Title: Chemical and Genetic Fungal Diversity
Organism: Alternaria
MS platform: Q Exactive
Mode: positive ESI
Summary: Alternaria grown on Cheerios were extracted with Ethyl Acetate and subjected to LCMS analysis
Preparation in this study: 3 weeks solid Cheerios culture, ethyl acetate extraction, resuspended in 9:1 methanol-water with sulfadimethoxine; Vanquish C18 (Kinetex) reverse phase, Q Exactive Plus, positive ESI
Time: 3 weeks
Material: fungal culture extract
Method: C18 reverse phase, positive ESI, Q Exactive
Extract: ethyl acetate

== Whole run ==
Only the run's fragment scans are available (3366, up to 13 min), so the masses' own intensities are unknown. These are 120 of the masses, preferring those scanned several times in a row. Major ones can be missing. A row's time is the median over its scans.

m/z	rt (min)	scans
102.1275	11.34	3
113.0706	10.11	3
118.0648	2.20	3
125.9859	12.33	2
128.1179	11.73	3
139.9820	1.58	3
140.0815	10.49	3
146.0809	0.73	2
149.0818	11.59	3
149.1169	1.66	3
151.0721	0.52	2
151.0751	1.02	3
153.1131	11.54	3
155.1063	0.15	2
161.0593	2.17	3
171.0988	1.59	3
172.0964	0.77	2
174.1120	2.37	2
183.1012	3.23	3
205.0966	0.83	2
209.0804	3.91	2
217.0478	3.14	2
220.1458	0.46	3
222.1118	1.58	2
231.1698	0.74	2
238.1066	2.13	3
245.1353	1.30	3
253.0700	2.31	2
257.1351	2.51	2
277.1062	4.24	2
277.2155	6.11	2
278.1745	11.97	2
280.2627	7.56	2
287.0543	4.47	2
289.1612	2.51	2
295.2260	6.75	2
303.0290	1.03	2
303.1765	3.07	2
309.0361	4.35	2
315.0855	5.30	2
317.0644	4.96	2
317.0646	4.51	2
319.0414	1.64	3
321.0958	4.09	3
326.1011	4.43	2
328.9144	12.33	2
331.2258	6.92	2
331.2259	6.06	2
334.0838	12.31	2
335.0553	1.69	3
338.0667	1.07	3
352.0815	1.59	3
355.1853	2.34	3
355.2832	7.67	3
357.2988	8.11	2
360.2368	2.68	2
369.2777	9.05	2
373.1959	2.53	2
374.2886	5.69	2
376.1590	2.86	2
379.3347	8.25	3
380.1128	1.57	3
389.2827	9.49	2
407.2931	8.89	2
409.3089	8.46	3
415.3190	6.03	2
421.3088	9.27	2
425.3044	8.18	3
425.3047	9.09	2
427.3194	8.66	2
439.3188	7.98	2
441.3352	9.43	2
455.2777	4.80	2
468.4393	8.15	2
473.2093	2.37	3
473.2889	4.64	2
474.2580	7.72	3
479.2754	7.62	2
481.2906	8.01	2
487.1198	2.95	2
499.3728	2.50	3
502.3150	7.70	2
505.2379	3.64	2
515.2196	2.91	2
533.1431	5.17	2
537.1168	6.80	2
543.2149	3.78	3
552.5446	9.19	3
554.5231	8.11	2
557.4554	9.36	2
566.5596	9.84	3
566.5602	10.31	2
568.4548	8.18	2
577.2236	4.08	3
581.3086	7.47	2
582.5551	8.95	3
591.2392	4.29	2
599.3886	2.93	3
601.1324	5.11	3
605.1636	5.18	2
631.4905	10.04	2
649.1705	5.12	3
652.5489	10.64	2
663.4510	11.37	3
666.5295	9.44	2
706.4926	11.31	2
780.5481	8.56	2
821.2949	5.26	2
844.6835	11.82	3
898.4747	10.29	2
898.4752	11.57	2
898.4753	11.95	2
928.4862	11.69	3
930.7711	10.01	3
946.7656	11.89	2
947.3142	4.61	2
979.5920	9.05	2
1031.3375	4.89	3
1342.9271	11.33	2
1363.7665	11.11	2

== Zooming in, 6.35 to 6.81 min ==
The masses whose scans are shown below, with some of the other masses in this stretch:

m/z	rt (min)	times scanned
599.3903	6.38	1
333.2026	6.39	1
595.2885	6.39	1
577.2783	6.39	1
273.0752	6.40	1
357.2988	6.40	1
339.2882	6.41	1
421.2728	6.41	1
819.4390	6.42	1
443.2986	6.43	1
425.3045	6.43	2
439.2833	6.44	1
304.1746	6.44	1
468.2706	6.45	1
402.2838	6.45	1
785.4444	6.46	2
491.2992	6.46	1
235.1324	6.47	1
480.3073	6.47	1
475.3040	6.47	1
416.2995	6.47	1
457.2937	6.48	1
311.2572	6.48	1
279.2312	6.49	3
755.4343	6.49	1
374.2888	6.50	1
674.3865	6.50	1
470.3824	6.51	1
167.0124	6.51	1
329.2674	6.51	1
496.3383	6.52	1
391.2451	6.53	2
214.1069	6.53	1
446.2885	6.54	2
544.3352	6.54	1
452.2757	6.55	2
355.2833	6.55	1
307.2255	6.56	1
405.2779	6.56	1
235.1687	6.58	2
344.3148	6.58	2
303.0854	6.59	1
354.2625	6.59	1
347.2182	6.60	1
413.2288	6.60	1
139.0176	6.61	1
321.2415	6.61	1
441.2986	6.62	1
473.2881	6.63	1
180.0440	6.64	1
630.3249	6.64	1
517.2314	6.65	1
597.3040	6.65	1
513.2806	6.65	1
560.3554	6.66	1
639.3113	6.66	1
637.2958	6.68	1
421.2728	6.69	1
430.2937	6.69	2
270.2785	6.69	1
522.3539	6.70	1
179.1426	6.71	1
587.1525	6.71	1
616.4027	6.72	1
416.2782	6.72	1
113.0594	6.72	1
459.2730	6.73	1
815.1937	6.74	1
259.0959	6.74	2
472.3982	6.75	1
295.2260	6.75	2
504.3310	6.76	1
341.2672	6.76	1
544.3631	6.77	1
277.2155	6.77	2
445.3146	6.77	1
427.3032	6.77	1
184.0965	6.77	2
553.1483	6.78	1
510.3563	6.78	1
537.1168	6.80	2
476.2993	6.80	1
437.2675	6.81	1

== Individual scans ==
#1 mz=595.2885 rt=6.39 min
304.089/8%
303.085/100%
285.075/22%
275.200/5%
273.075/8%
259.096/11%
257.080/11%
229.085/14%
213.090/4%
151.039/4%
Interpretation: The ion is C34H43O9+. Estimated probability 0.96.
Annotated peaks:
303.085 C16H15O6+
285.075 C16H13O5+
275.200 C18H27O2+
273.075 C15H13O5+
259.096 C15H15O4+
257.080 C15H13O4+
229.085 C14H13O3+

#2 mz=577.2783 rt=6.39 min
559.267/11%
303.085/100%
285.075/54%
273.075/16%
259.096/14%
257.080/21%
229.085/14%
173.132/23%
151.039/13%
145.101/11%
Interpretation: The ion is C34H41O8+. Estimated probability 0.95.
Annotated peaks:
559.267 C34H39O7+ (H2O lost)
303.085 C16H15O6+
285.075 C16H13O5+
273.075 C15H13O5+
259.096 C15H15O4+
257.080 C15H13O4+
229.085 C14H13O3+
173.132 C13H17+
151.039 C8H7O3+
145.101 C11H13+

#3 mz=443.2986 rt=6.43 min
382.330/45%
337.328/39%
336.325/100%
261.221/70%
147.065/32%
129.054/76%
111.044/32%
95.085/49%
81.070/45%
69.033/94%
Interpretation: The ion is C24H43O7+. Estimated probability 0.99. Likely class: Fatty Acyls.
Annotated peaks:
261.221 C18H29O+ (C6H14O6 lost)
147.065 C6H11O4+
129.054 C6H9O3+
111.044 C6H7O2+
95.085 C7H11+
81.070 C6H9+
69.033 C4H5O+

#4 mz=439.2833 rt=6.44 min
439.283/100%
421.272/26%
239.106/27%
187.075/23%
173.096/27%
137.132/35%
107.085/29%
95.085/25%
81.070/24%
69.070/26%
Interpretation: The ion is C28H39O4+. Estimated probability 0.97.
Annotated peaks:
439.283 C28H39O4+ (precursor)
421.272 C28H37O3+ (H2O lost)
239.106 C16H15O2+
187.075 C12H11O2+
173.096 C12H13O+
137.132 C10H17+
107.085 C8H11+
95.085 C7H11+
81.070 C6H9+
69.070 C5H9+

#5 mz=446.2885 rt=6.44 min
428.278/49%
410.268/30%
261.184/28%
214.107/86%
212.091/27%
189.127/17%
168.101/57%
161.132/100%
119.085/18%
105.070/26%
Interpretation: Likely formula C26H39NO5 ([M+H]+, ion C26H40NO5+). Estimated probability 0.95.
Annotated peaks:
428.278 C26H38NO4+ (H2O lost)
410.268 C26H36NO3+ (2 H2O lost)
261.184 C17H25O2+ (C9H15NO3 lost)
214.107 C10H16NO4+
212.091 C10H14NO4+
189.127 C13H17O+
168.101 C9H14NO2+
161.132 C12H17+
119.085 C9H11+
105.070 C8H9+

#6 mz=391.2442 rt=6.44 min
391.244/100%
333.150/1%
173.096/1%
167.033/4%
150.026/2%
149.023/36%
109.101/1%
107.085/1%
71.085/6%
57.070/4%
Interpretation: Likely formula C21H36O5 ([M+Na]+, ion C21H36NaO5+). This scan alone may not settle the call. Estimated probability 0.89.
Annotated peaks:
391.244 C21H36NaO5+ (precursor)
167.033 C8H7O4+
149.023 C8H5O3+
71.085 C5H11+
57.070 C4H9+

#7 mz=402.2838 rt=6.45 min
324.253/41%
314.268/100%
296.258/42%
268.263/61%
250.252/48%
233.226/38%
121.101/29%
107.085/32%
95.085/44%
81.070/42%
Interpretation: Likely formula C21H39NO6 ([M+H]+, ion C21H40NO6+). Estimated probability 0.94.
Annotated peaks:
324.253 C19H34NO3+ (C2H6O3 lost)
314.268 C18H36NO3+ (C3H4O3 lost)
296.258 C18H34NO2+ (C3H6O4 lost)
268.263 C17H34NO+ (C4H6O5 lost)
250.252 C17H32N+ (C4H8O6 lost)
233.226 C17H29+ (C4H11NO6 lost)
121.101 C9H13+
107.085 C8H11+
95.085 C7H11+
81.070 C6H9+

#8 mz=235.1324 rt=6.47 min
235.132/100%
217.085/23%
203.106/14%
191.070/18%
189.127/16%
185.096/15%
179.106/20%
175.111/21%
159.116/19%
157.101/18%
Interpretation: Likely formula C14H18O3 ([M+H]+, ion C14H19O3+). Estimated probability 0.89. Likely class: Pyrans.
Chance of each structure for C14H18O3 [M+H]+:
28% Phomenin B, CC=C(C)C=C(C)c1cc(OC)c(C)c(=O)o1
14% CC=C(C)C=C(C)c1oc(=O)cc(OC)c1C
4% CCC=C(C)C=Cc1cc(OC)c(C)c(=O)o1
54% none of these
Annotated peaks:
235.132 C14H19O3+ (precursor)
203.106 C13H15O2+ (CH4O lost)
191.070 C11H11O3+ (C3H8 lost)
189.127 C13H17O+ (CH2O2 lost)
185.096 C13H13O+
179.106 C11H15O2+ (C3H4O lost)
175.111 C12H15O+ (C2H4O2 lost)
159.116 C12H15+ (C2H4O3 lost)
157.101 C12H13+ (C2H6O3 lost)

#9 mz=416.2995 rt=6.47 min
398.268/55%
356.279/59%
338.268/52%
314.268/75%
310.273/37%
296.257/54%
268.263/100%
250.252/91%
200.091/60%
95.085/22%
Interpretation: The ion is C22H42NO6+. Estimated probability 1.00.
Annotated peaks:
356.279 C20H38NO4+ (C2H4O2 lost)
338.268 C20H36NO3+ (C2H6O3 lost)
314.268 C18H36NO3+ (C4H6O3 lost)
310.273 C19H36NO2+ (C3H6O4 lost)
296.257 C18H34NO2+ (C4H8O4 lost)
268.263 C17H34NO+ (C5H8O5 lost)
250.252 C17H32N+ (C5H10O6 lost)
200.091 C9H14NO4+
95.085 C7H11+

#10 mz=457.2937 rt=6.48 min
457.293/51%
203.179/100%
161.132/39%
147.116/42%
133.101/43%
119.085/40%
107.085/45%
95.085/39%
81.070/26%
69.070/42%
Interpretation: The ion is C28H41O5+. Estimated probability 0.99.
Annotated peaks:
457.293 C28H41O5+ (precursor)
203.179 C15H23+
161.132 C12H17+
147.116 C11H15+
133.101 C10H13+
119.085 C9H11+
107.085 C8H11+
95.085 C7H11+
81.070 C6H9+
69.070 C5H9+

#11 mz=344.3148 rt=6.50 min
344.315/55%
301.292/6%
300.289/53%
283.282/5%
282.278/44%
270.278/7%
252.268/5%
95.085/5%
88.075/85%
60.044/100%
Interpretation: Likely formula C20H41NO3 ([M+H]+, ion C20H42NO3+). Estimated probability 0.70.
Chance of each structure for C20H41NO3 [M+H]+:
39% 4-(hydroxymethyl)-2-methyl-6-tetradecyl-1,3-oxazinan-5-ol, CCCCCCCCCCCCCCC1OC(C)NC(CO)C1O
61% none of these
Annotated peaks:
344.315 C20H42NO3+ (precursor)
300.289 C18H38NO2+ (C2H4O lost)
282.278 C18H36NO+ (C2H6O2 lost)
270.278 C17H36NO+ (C3H6O2 lost)
252.268 C17H34N+ (C3H8O3 lost)
95.085 C7H11+
88.075 C4H10NO+
60.044 C2H6NO+

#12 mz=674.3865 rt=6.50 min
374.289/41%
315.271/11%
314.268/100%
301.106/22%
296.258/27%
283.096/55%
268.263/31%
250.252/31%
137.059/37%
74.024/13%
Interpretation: By mass alone: 137.059 C8H9O2+, 74.024 C2H4NO2+. Formula candidates: C37H56NO10+, score 0.13.

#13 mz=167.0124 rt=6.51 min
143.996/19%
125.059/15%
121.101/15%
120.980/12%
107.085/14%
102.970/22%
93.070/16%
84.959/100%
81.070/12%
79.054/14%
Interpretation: Reads as inorganic or metal-containing ion. This scan alone may not settle the call. Estimated probability 0.78.

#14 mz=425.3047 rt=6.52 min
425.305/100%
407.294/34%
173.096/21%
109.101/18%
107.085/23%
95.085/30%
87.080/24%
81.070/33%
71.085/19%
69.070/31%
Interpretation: The ion is C28H41O3+. Estimated probability 1.00.
Annotated peaks:
425.305 C28H41O3+ (precursor)
407.294 C28H39O2+ (H2O lost)
173.096 C12H13O+
109.101 C8H13+
107.085 C8H11+
95.085 C7H11+
87.080 C5H11O+
81.070 C6H9+
71.085 C5H11+
69.070 C5H9+

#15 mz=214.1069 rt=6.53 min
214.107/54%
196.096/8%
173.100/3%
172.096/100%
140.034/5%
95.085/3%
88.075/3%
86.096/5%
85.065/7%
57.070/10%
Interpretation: The ion is C10H16NO4+. Estimated probability 1.00.
Annotated peaks:
214.107 C10H16NO4+ (precursor)
196.096 C10H14NO3+ (H2O lost)
172.096 C8H14NO3+ (C2H2O lost)
140.034 C6H6NO3+ (C4H10O lost)
86.096 C5H12N+ (C5H4O4 lost)
85.065 C5H9O+ (C5H7NO3 lost)
57.070 C4H9+ (C6H7NO4 lost)

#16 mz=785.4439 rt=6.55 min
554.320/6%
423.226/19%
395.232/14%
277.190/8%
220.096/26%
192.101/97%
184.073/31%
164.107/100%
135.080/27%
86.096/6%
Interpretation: By mass alone: 164.107 C10H14NO+, 135.080 C9H11O+, 86.096 C5H12N+.

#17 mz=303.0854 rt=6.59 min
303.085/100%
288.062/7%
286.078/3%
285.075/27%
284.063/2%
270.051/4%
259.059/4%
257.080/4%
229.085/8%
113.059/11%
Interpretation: The ion is C16H15O6+. Estimated probability 1.00.
Annotated peaks:
303.085 C16H15O6+ (precursor)
288.062 C15H12O6+•
285.075 C16H13O5+ (H2O lost)
270.051 C15H10O5+•
259.059 C14H11O5+ (C2H4O lost)
257.080 C15H13O4+ (CH2O2 lost)
229.085 C14H13O3+ (C2H2O3 lost)
113.059 C6H9O2+ (C10H6O4 lost)

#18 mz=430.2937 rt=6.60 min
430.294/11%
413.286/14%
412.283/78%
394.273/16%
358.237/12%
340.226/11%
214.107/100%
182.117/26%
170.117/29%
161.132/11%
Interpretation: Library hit: C1C(C)CC2C=CC(C3(C)OC3C)C(C(=O)c3c(O)c(C(C)CC)n(C)c3O)C2C1C; C26H39NO4; [M+H]+.
Annotated peaks:
430.294 C26H40NO4+ (precursor)
412.283 C26H38NO3+ (H2O lost)
394.273 C26H36NO2+ (2 H2O lost)
358.237 C22H32NO3+ (C4H8O lost)
340.226 C22H30NO2+ (C4H10O2 lost)
214.107 C10H16NO4+
182.117 C10H16NO2+
170.117 C9H16NO2+
161.132 C12H17+

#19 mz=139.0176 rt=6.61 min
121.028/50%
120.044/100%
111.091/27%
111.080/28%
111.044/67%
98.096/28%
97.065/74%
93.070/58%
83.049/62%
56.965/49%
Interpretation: Probably not a sample metabolite as such: calcium adduct ion, CaC4H7N2O+. This scan alone may not settle the call. Estimated probability 0.77.

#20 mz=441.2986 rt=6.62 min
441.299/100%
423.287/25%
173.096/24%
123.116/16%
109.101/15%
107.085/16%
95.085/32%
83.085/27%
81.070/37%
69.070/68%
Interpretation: The ion is C28H41O4+. This scan alone may not settle the call. Estimated probability 0.97.
Annotated peaks:
441.299 C28H41O4+ (precursor)
173.096 C12H13O+
123.116 C9H15+
109.101 C8H13+
107.085 C8H11+
95.085 C7H11+
83.085 C6H11+
81.070 C6H9+
69.070 C5H9+

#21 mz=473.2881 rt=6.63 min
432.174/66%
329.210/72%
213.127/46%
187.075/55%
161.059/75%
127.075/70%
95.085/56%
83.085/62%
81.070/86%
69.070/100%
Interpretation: The ion is C28H41O6+. Estimated probability 0.98.
Annotated peaks:
329.210 C21H29O3+ (C7H12O3 lost)
213.127 C15H17O+
187.075 C12H11O2+
161.059 C10H9O2+
127.075 C7H11O2+
95.085 C7H11+
83.085 C6H11+
81.070 C6H9+
69.070 C5H9+

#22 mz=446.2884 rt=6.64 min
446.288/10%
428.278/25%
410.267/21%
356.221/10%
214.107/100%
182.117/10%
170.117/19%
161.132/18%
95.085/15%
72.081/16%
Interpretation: Likely formula C26H39NO5 ([M+H]+, ion C26H40NO5+). Estimated probability 0.93.
Annotated peaks:
446.288 C26H40NO5+ (precursor)
428.278 C26H38NO4+ (H2O lost)
410.267 C26H36NO3+ (2 H2O lost)
356.221 C22H30NO3+ (C4H10O2 lost)
214.107 C10H16NO4+
182.117 C10H16NO2+
170.117 C9H16NO2+
161.132 C12H17+
95.085 C7H11+
72.081 C4H10N+

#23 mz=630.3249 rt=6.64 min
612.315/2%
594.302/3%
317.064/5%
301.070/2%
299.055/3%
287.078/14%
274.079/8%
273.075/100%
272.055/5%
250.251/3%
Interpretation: No confident match or formula.

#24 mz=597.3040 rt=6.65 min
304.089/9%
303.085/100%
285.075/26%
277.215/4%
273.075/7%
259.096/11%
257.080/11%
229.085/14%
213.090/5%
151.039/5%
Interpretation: The ion is C34H45O9+. Estimated probability 0.95.
Annotated peaks:
303.085 C16H15O6+
285.075 C16H13O5+
277.215 C18H29O2+
273.075 C15H13O5+
259.096 C15H15O4+
257.080 C15H13O4+
229.085 C14H13O3+
213.090 C14H13O2+
151.039 C8H7O3+

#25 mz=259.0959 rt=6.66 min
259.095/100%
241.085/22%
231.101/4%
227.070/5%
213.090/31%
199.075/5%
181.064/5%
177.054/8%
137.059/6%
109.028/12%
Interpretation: Likely formula C15H14O4 ([M+H]+, ion C15H15O4+). Estimated probability 0.94.
Annotated peaks:
259.095 C15H15O4+ (precursor)
241.085 C15H13O3+ (H2O lost)
231.101 C14H15O3+ (CO lost)
227.070 C14H11O3+ (CH4O lost)
213.090 C14H13O2+ (CH2O2 lost)
199.075 C13H11O2+ (C2H4O2 lost)
181.064 C13H9O+ (C2H6O3 lost)
177.054 C10H9O3+ (C5H6O lost)
137.059 C8H9O2+ (C7H6O2 lost)
109.028 C6H5O2+ (C9H10O2 lost)

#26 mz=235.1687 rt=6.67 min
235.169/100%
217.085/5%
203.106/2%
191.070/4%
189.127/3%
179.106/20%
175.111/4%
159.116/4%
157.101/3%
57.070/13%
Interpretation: Likely formula C15H22O2 ([M+H]+, ion C15H23O2+). Estimated probability 0.94.
Chance of each structure for C15H22O2 [M+H]+:
37% 3,5-Ditert-butyl-4-hydroxybenzaldehyde, CC(C)(C)c1cc(C=O)cc(C(C)(C)C)c1O
19% 3,5-Di-tert-butylsalicylaldehyde, CC(C)(C)c1cc(C=O)c(O)c(C(C)(C)C)c1
4% 3,5-Di-tert-butylbenzoic acid, CC(C)(C)c1cc(C(=O)O)cc(C(C)(C)C)c1
40% none of these
Annotated peaks:
235.169 C15H23O2+ (precursor)
189.127 C13H17O+ (C2H6O lost)
179.106 C11H15O2+ (C4H8 lost)
175.111 C12H15O+ (C3H8O lost)
159.116 C12H15+ (C3H8O2 lost)
157.101 C12H13+
57.070 C4H9+ (C11H14O2 lost)

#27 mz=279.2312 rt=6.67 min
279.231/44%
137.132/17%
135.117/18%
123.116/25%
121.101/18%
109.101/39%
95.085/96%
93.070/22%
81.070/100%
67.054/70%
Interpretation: The ion is C18H31O2+. Estimated probability 1.00.
Annotated peaks:
279.231 C18H31O2+ (precursor)
137.132 C10H17+ (C8H14O2 lost)
135.117 C10H15+ (C8H16O2 lost)
123.116 C9H15+ (C9H16O2 lost)
121.101 C9H13+ (C9H18O2 lost)
109.101 C8H13+ (C10H18O2 lost)
95.085 C7H11+ (C11H20O2 lost)
93.070 C7H9+ (C11H22O2 lost)
81.070 C6H9+ (C12H22O2 lost)
67.054 C5H7+

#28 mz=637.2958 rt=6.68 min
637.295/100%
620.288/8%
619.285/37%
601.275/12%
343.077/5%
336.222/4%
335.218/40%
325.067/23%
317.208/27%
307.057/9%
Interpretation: Likely formula C34H46O10 ([M+Na]+, ion C34H46NaO10+). Estimated probability 0.95. Likely class: Benzene and substituted derivatives.
Annotated peaks:
637.295 C34H46NaO10+ (precursor)
619.285 C34H44NaO9+ (H2O lost)
343.077 C16H16NaO7+
335.218 C18H32NaO4+
325.067 C16H14NaO6+
317.208 C18H30NaO3+
307.057 C16H12NaO5+

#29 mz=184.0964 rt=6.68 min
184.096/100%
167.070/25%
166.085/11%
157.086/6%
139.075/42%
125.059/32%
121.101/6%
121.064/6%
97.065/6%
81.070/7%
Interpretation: Likely formula C9H13NO3 ([M+H]+, ion C9H14NO3+). Estimated probability 0.93.
Chance of each structure for C9H13NO3 [M+H]+:
20% 3-Aipta, CC(=O)C1=C(O)C(C(C)C)NC1=O
80% none of these
Annotated peaks:
184.096 C9H14NO3+ (precursor)
167.070 C9H11O3+ (NH3 lost)
166.085 C9H12NO2+ (H2O lost)
157.086 C8H13O3+ (HCN lost)
139.075 C8H11O2+ (CH3NO lost)
125.059 C7H9O2+ (C2H5NO lost)
121.064 C8H9O+ (CH5NO2 lost)
97.065 C6H9O+ (C3H5NO2 lost)
81.070 C6H9+ (C3H5NO3 lost)

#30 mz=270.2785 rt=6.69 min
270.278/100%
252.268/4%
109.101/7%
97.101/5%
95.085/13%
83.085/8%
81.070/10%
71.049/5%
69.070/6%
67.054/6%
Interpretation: Likely formula C17H35NO ([M+H]+, ion C17H36NO+). Estimated probability 0.93.
Annotated peaks:
270.278 C17H36NO+ (precursor)
252.268 C17H34N+ (H2O lost)
109.101 C8H13+
97.101 C7H13+ (C10H23NO lost)
95.085 C7H11+
83.085 C6H11+ (C11H25NO lost)
81.070 C6H9+
71.049 C4H7O+ (C13H29N lost)
69.070 C5H9+
67.054 C5H7+

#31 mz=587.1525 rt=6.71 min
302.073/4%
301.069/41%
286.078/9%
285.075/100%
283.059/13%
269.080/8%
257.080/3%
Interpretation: The ion is C32H27O11+. Estimated probability 0.90.
Annotated peaks:
301.069 C16H13O6+
285.075 C16H13O5+
283.059 C16H11O5+
269.080 C16H13O4+

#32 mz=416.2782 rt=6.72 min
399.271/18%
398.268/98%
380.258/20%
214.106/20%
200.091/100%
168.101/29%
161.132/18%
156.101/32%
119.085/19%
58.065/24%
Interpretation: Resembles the [M+H]+ spectrum of a known compound (CCC(C)c1c(O)c(C(=O)C2C3C(C)CC(C)CC3C=CC2C2(C)OC2C)c(O)n1C, m/z 430.2952); the precursor differs by -CH2. Formula C25H37NO4, [M+H]+. Likely change: one CH2 fewer (demethylated form or lower homolog). The link is tentative.
Annotated peaks:
398.268 C25H36NO3+ (H2O lost)
380.258 C25H34NO2+ (2 H2O lost)
214.106 C10H16NO4+
200.091 C9H14NO4+
168.101 C9H14NO2+
161.132 C12H17+
156.101 C8H14NO2+
119.085 C9H11+

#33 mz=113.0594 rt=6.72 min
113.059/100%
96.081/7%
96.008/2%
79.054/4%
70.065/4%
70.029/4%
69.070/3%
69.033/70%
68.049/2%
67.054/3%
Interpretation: The ion is C6H9O2+. May be an in-source fragment. Estimated probability 1.00.
Annotated peaks:
113.059 C6H9O2+ (precursor)
69.070 C5H9+ (CO2 lost)
69.033 C4H5O+ (C2H4O lost)

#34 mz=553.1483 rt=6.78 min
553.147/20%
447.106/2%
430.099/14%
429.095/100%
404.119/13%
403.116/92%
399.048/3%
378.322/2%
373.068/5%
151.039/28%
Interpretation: Tentative composition C32H25O9+. Estimated probability 0.83.
Annotated peaks:
553.147 C32H25O9+ (precursor)
429.095 C25H17O7+ (C7H8O2 lost)
403.116 C24H19O6+ (C8H6O3 lost)
151.039 C8H7O3+

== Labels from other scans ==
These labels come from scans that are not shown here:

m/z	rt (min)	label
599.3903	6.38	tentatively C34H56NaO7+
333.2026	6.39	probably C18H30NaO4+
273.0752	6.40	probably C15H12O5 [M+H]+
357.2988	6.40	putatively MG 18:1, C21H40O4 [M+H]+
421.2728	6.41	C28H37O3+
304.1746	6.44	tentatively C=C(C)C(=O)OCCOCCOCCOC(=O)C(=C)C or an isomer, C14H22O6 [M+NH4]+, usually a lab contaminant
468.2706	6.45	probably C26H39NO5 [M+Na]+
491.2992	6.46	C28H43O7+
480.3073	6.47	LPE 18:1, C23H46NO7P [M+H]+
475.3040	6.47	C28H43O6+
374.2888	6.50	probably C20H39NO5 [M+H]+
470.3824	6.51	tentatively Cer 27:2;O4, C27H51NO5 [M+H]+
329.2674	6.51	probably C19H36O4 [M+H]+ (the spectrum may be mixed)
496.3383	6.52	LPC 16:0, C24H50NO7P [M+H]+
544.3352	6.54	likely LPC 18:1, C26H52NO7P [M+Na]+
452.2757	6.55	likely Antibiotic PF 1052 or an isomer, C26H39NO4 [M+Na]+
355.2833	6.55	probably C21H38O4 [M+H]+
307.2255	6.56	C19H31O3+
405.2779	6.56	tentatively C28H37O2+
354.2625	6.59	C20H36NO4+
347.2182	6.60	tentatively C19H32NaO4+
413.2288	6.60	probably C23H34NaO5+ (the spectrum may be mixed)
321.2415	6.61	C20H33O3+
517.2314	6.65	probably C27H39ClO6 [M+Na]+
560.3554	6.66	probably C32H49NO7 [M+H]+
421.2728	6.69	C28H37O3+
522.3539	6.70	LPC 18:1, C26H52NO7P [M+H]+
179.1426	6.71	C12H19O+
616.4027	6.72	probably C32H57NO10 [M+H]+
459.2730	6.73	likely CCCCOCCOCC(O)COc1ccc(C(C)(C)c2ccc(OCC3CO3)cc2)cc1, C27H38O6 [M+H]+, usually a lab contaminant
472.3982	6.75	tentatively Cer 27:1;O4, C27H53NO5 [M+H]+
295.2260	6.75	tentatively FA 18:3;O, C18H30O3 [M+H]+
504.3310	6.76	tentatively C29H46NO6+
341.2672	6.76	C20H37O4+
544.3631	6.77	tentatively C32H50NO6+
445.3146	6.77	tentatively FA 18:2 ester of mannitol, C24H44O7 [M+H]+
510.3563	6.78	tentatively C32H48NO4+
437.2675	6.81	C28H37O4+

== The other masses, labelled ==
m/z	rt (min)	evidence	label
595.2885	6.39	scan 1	C34H43O9+
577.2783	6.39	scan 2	C34H41O8+
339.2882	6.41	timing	probably [M+H-H2O]+ of the molecule that gives 357.2988 (putatively MG 18:1)
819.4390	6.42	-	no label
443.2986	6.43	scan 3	C24H43O7+
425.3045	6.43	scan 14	C28H41O3+
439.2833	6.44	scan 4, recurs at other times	C28H39O4+ (perhaps background, or a peak's tail)
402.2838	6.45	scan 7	probably C21H39NO6 [M+H]+
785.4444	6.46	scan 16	no label
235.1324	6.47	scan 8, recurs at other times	probably C14H18O3 [M+H]+ (perhaps background, or a peak's tail)
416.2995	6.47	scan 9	C22H42NO6+
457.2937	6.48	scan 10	C28H41O5+
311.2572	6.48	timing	probably [M+H-H2O]+ of the molecule that gives 329.2674 (C19H36O4)
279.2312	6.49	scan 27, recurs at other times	C18H31O2+ (perhaps background, or a peak's tail)
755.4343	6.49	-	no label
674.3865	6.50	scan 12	no label
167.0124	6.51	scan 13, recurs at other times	probably an inorganic or metal-containing ion (perhaps background, or a peak's tail)
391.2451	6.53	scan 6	probably C21H36O5 [M+Na]+
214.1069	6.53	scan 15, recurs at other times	C10H16NO4+ (perhaps background, or a peak's tail)
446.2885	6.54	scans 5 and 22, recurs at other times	probably C26H39NO5 [M+H]+ (perhaps background, or a peak's tail)
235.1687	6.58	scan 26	probably C15H22O2 [M+H]+
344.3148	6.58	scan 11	probably C20H41NO3 [M+H]+
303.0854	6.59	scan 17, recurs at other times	C16H15O6+ (perhaps background, or a peak's tail)
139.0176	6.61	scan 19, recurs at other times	probably a calcium adduct ion (perhaps background, or a peak's tail)
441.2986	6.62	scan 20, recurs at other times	probably C28H41O4+ (perhaps background, or a peak's tail)
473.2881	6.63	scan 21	C28H41O6+
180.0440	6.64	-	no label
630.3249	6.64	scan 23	no label
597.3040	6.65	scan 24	C34H45O9+
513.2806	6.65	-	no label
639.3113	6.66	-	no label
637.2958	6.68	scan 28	probably C34H46O10 [M+Na]+
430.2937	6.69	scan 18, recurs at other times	putatively CCC(C)c1c(O)c(C(=O)C2C3C(C)CC(C)CC3C=CC2C2(C)OC2C)c(O)n1C, C26H39NO4 [M+H]+ (perhaps background, or a peak's tail)
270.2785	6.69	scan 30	probably C17H35NO [M+H]+
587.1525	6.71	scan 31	C32H27O11+
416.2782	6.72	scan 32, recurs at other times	probably C25H37NO4 [M+H]+ (perhaps background, or a peak's tail)
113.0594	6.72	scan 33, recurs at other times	C6H9O2+ (perhaps background, or a peak's tail)
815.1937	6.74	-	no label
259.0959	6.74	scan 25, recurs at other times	probably C15H14O4 [M+H]+ (perhaps background, or a peak's tail)
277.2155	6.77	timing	probably [M+H-H2O]+ of the molecule that gives 295.2260 (tentatively FA 18:3;O)
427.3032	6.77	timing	probably [M+H-H2O]+ of the molecule that gives 445.3146 (tentatively FA 18:2 ester of mannitol)
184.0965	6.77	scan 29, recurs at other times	probably C9H13NO3 [M+H]+ (perhaps background, or a peak's tail)
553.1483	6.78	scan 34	tentatively C32H25O9+
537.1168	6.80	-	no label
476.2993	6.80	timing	probably [M+NH4]+ of the molecule that gives 459.2730 (C27H38O6), usually a lab contaminant

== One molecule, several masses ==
- At 6.40 min, 2 masses probably come from one molecule, putatively MG 18:1 (C21H40O4): 357.2988 [M+H]+ and 339.2882 [M+H-H2O]+.
- At 6.51 min, 2 masses probably come from one molecule, C19H36O4: 329.2674 [M+H]+ and 311.2572 [M+H-H2O]+.
- At 6.73 min, 2 masses probably come from one molecule, likely CCCCOCCOCC(O)COc1ccc(C(C)(C)c2ccc(OCC3CO3)cc2)cc1 (C27H38O6), usually a lab contaminant: 459.2730 [M+H]+ and 476.2993 [M+NH4]+.
- At 6.75 min, 2 masses probably come from one molecule, tentatively FA 18:3;O (C18H30O3): 295.2260 [M+H]+ and 277.2155 [M+H-H2O]+.
- At 6.77 min, 2 masses probably come from one molecule, tentatively FA 18:2 ester of mannitol (C24H44O7): 445.3146 [M+H]+ and 427.3032 [M+H-H2O]+.